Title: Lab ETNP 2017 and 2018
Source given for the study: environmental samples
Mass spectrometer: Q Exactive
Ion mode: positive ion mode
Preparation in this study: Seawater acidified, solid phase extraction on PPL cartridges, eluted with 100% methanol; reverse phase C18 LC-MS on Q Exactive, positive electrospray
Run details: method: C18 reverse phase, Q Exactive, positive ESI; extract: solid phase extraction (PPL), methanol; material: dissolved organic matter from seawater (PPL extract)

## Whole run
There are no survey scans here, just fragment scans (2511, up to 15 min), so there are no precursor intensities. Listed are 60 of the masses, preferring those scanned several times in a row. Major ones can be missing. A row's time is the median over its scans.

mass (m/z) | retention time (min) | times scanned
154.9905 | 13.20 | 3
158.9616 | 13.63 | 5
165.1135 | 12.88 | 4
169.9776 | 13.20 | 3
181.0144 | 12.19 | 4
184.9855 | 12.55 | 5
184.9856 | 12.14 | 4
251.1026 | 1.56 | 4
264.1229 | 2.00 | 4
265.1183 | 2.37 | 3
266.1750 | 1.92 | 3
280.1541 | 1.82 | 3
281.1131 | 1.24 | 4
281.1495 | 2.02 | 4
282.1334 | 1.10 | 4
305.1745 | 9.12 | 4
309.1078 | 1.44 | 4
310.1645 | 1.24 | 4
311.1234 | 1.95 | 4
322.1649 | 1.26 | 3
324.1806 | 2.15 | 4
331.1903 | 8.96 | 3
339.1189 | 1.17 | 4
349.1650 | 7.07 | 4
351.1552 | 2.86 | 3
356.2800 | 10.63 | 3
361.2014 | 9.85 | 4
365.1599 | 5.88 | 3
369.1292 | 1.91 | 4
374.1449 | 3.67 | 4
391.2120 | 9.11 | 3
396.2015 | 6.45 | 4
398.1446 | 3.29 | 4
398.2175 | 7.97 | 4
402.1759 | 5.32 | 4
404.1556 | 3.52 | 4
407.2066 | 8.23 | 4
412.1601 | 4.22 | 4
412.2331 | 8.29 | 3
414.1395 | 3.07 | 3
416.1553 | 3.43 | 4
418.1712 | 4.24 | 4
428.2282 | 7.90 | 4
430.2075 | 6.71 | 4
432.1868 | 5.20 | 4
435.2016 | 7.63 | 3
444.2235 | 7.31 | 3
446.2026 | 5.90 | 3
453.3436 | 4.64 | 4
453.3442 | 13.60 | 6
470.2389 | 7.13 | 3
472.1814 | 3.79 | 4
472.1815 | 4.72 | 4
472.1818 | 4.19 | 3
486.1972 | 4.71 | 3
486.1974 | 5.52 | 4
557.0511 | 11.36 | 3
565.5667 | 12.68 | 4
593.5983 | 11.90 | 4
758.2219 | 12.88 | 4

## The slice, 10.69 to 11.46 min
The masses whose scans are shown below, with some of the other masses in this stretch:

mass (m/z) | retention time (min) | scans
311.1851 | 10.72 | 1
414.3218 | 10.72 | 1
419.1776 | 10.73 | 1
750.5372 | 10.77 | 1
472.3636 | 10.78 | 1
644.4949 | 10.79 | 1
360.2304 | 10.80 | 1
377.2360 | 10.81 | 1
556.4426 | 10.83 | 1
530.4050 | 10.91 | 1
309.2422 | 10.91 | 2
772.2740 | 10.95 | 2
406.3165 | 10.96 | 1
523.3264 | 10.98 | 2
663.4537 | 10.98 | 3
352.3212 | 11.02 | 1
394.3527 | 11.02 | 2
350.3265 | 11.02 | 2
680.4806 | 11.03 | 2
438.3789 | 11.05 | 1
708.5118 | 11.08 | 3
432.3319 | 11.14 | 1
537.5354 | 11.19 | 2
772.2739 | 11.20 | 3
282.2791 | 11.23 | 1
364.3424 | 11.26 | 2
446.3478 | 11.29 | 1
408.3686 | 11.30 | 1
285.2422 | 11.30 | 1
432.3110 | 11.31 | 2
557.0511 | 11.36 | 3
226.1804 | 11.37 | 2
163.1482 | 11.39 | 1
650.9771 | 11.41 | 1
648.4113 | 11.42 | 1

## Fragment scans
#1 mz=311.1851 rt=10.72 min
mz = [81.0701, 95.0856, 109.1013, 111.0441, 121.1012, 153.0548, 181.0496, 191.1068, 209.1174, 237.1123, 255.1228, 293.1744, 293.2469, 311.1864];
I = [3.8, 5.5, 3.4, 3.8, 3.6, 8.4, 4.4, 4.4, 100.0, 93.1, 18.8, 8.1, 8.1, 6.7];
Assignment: Tentative composition C17H27O5+.
Peak formulas, by exact mass:
m/z 311.1864 C17H27O5+ (precursor)
m/z 293.1744 C17H25O4+ loss of H2O
m/z 255.1228 C13H19O5+ loss of C4H8
m/z 237.1123 C13H17O4+ loss of C4H10O
m/z 209.1174 C12H17O3+
m/z 191.1068 C12H15O2+
m/z 181.0496 C9H9O4+
m/z 153.0548 C8H9O3+
m/z 95.0856 C7H11+

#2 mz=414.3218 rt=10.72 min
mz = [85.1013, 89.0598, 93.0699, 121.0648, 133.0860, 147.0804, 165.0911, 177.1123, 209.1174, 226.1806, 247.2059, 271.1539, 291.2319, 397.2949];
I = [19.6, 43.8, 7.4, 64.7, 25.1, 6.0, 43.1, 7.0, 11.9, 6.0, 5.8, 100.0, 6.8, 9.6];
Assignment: Ion C23H44NO5+, likely [M+NH4]+ of C23H40O5; structure open.
Peak formulas, by exact mass:
m/z 397.2949 C23H41O5+ loss of NH3
m/z 271.1539 C14H23O5+
m/z 226.1806 C13H24NO2+
m/z 209.1174 C12H17O3+
m/z 165.0911 C10H13O2+
m/z 147.0804 C10H11O+
m/z 121.0648 C8H9O+
m/z 93.0699 C7H9+
m/z 85.1013 C6H13+

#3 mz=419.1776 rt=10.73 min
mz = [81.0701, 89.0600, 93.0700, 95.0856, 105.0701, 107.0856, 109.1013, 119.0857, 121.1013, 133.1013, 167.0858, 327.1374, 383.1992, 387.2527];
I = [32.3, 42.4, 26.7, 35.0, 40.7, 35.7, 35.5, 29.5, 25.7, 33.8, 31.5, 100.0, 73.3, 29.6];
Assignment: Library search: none. No formula scored well. By mass alone: 133.1013 C10H13+, 121.1013 C9H13+, 119.0857 C9H11+, 109.1013 C8H13+, 107.0856 C8H11+, 105.0701 C8H9+, 95.0856 C7H11+, 93.0700 C7H9+, 89.0600 C4H9O2+, 81.0701 C6H9+.

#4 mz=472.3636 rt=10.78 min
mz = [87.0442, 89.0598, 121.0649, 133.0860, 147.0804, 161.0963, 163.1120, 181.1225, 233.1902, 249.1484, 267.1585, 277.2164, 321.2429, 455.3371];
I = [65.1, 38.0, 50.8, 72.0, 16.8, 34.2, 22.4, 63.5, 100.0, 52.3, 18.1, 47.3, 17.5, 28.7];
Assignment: Tentatively CCOCCOCCOCCOCCOCCOc1ccc(C(C)(C)CC(C)(C)C)cc1 or a related isomer (C26H46O6, [M+NH4]+).
Possible structures for C26H46O6 [M+NH4]+ (probability):
CCOCCOCCOCCOCCOCCOc1ccc(C(C)(C)CC(C)(C)C)cc1 18%
CCC(C)(C)c1ccc(OCCOCCOCCOCCOCCO)c(C(C)(C)CC)c1 11%
something else 71%
Peak formulas, by exact mass:
m/z 455.3371 C26H47O6+ loss of NH3
m/z 249.1484 C15H21O3+
m/z 233.1902 C16H25O+
m/z 181.1225 C11H17O2+
m/z 163.1120 C11H15O+
m/z 161.0963 C11H13O+
m/z 147.0804 C10H11O+
m/z 121.0649 C8H9O+
m/z 87.0442 C4H7O2+

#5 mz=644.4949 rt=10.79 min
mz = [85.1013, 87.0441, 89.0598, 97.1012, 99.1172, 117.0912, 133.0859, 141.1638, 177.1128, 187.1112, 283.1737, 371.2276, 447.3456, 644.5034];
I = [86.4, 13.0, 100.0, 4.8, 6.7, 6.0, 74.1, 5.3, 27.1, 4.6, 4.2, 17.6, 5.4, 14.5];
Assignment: Tentatively CCCCCCCCCCCCOCCOCCOCCOCCOCCOCCOCCOCCOCCOCCO or a related isomer (C32H66O11, [M+NH4]+). Likely class: Organooxygen compounds. This scan alone may not settle the call.
Peak formulas, by exact mass:
m/z 371.2276 C16H35O9+
m/z 187.1112 C13H15O+
m/z 177.1128 C8H17O4+
m/z 141.1638 C10H21+
m/z 133.0859 C6H13O3+
m/z 117.0912 C6H13O2+
m/z 99.1172 C7H15+
m/z 97.1012 C7H13+
m/z 89.0598 C4H9O2+
m/z 87.0441 C4H7O2+
m/z 85.1013 C6H13+

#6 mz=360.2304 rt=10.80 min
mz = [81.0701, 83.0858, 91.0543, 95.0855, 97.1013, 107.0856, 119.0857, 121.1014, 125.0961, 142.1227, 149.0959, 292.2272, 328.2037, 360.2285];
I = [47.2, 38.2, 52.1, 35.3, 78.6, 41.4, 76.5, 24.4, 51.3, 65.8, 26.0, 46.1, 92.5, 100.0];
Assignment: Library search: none. Candidate ion formulas, none certain: C18H35NO4P+, score 0.16. Mass differences fit CH4O to 328.2037. By mass alone: 149.0959 C10H13O+, 142.1227 C8H16NO+, 125.0961 C8H13O+, 121.1014 C9H13+, 119.0857 C9H11+, 107.0856 C8H11+, 97.1013 C7H13+, 95.0855 C7H11+, 91.0543 C7H7+, 83.0858 C6H11+, 81.0701 C6H9+.

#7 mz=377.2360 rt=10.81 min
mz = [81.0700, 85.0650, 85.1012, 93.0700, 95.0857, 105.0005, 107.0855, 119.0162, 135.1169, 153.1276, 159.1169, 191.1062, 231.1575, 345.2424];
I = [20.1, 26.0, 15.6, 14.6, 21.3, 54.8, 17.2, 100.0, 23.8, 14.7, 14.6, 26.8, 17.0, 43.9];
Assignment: Ion C19H37O5S+, likely [M+H]+ of C19H36O5S; structure open.
Peak formulas, by exact mass:
m/z 191.1062 C12H15O2+
m/z 159.1169 C12H15+
m/z 153.1276 C10H17O+
m/z 135.1169 C10H15+
m/z 119.0162 C4H7O2S+
m/z 107.0855 C8H11+
m/z 105.0005 C3H5O2S+
m/z 95.0857 C7H11+
m/z 93.0700 C7H9+
m/z 85.1012 C6H13+
m/z 85.0650 C5H9O+
m/z 81.0700 C6H9+

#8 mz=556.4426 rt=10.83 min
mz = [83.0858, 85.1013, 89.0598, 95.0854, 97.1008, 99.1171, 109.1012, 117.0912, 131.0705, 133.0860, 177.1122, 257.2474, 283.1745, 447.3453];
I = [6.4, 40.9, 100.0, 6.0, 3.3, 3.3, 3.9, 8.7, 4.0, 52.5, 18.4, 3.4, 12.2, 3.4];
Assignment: Tentatively Octaethylene glycol monododecyl ether, CCCCCCCCCCCCOCCOCCOCCOCCOCCOCCOCCOCCO or a related isomer (C28H58O9, [M+NH4]+). Likely class: Organooxygen compounds.
Peak formulas, by exact mass:
m/z 283.1745 C12H27O7+
m/z 177.1122 C8H17O4+
m/z 133.0860 C6H13O3+
m/z 131.0705 C6H11O3+
m/z 117.0912 C6H13O2+
m/z 95.0854 C7H11+
m/z 89.0598 C4H9O2+
m/z 85.1013 C6H13+
m/z 83.0858 C6H11+

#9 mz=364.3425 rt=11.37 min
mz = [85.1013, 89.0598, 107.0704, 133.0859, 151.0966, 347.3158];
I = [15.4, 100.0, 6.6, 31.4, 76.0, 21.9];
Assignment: Tentatively 2-[2-(2-tetradecoxyethoxy)ethoxy]ethanol, CCCCCCCCCCCCCCOCCOCCOCCO or a related isomer (C20H42O4, [M+NH4]+). Likely class: Organooxygen compounds.
Peak formulas, by exact mass:
m/z 347.3158 C20H43O4+ loss of NH3
m/z 151.0966 C6H15O4+
m/z 107.0704 C4H11O3+
m/z 85.1013 C6H13+

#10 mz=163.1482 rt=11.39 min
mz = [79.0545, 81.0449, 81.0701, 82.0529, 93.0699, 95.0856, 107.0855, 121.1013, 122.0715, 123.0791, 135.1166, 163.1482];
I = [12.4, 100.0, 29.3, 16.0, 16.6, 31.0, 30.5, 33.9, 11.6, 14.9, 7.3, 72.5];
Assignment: Tentative composition C12H19+.
Peak formulas, by exact mass:
m/z 163.1482 C12H19+ (precursor)
m/z 135.1166 C10H15+ loss of C2H4
m/z 121.1013 C9H13+ loss of C3H6
m/z 107.0855 C8H11+ loss of C4H8
m/z 95.0856 C7H11+ loss of C5H8
m/z 93.0699 C7H9+ loss of C5H10
m/z 81.0701 C6H9+ loss of C6H10
m/z 79.0545 C6H7+ loss of C6H12

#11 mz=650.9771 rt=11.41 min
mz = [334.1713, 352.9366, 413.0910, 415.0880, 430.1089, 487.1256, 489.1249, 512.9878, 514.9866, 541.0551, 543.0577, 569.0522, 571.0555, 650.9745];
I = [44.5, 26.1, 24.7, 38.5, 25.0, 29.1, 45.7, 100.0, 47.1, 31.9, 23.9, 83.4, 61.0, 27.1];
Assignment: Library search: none. No formula scored well.

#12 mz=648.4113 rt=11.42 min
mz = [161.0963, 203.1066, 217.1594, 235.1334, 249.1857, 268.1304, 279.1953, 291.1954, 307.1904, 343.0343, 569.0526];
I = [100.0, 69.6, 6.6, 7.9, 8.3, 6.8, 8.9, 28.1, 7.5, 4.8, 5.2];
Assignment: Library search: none. Candidate ion formulas, none certain: C36H58NO9+, score 0.61. Under C36H58NO9+: assigned ions: 307.1904 C18H27O4+, 291.1954 C18H27O3+, 279.1953 C17H27O3+, 249.1857 C16H25O2+, 235.1334 C14H19O3+, 217.1594 C15H21O+, 203.1066 C13H15O2+, 161.0963 C11H13O+.

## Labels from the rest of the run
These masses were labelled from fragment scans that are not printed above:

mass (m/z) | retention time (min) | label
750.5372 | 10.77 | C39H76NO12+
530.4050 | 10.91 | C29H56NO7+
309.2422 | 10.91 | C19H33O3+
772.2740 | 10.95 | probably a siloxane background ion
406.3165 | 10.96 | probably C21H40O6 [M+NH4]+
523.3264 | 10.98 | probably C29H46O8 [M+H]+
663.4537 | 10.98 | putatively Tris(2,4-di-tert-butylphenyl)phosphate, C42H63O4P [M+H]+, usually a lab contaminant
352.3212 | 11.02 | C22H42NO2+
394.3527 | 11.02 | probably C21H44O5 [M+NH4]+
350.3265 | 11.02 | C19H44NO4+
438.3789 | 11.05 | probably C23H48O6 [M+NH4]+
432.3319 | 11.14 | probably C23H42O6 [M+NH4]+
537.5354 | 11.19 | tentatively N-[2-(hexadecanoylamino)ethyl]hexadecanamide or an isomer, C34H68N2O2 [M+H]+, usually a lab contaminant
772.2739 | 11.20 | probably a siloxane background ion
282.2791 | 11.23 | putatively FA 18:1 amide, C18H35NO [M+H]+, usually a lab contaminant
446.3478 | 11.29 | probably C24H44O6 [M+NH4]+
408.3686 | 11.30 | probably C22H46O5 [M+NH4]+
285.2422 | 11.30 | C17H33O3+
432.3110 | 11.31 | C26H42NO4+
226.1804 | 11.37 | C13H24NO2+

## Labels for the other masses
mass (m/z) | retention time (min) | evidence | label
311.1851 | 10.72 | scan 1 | tentatively C17H27O5+
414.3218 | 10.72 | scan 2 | probably C23H40O5 [M+NH4]+, in a PEG-type series, so probably a contaminant
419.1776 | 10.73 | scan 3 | no label
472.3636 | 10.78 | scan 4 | tentatively CCOCCOCCOCCOCCOCCOc1ccc(C(C)(C)CC(C)(C)C)cc1 or an isomer, C26H46O6 [M+NH4]+, usually a lab contaminant
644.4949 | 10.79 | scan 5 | tentatively CCCCCCCCCCCCOCCOCCOCCOCCOCCOCCOCCOCCOCCOCCO or an isomer, C32H66O11 [M+NH4]+, usually a lab contaminant
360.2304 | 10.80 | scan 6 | no label
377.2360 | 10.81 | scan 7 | probably C19H36O5S [M+H]+
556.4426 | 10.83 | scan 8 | tentatively Octaethylene glycol monododecyl ether or an isomer, C28H58O9 [M+NH4]+, usually a lab contaminant
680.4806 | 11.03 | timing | probably [M+NH4]+ of the molecule that gives 663.4537 (putatively Tris(2,4-di-tert-butylphenyl)phosphate), usually a lab contaminant
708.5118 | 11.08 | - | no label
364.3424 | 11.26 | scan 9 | tentatively 2-[2-(2-tetradecoxyethoxy)ethoxy]ethanol or an isomer, C20H42O4 [M+NH4]+, usually a lab contaminant
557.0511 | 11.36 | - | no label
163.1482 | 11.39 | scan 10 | tentatively C12H19+
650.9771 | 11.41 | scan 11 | no label
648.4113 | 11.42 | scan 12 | no label

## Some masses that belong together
- At 10.98 min, 2 masses probably come from one molecule, putatively Tris(2,4-di-tert-butylphenyl)phosphate (C42H63O4P), usually a lab contaminant: 663.4537 [M+H]+ and 680.4806 [M+NH4]+.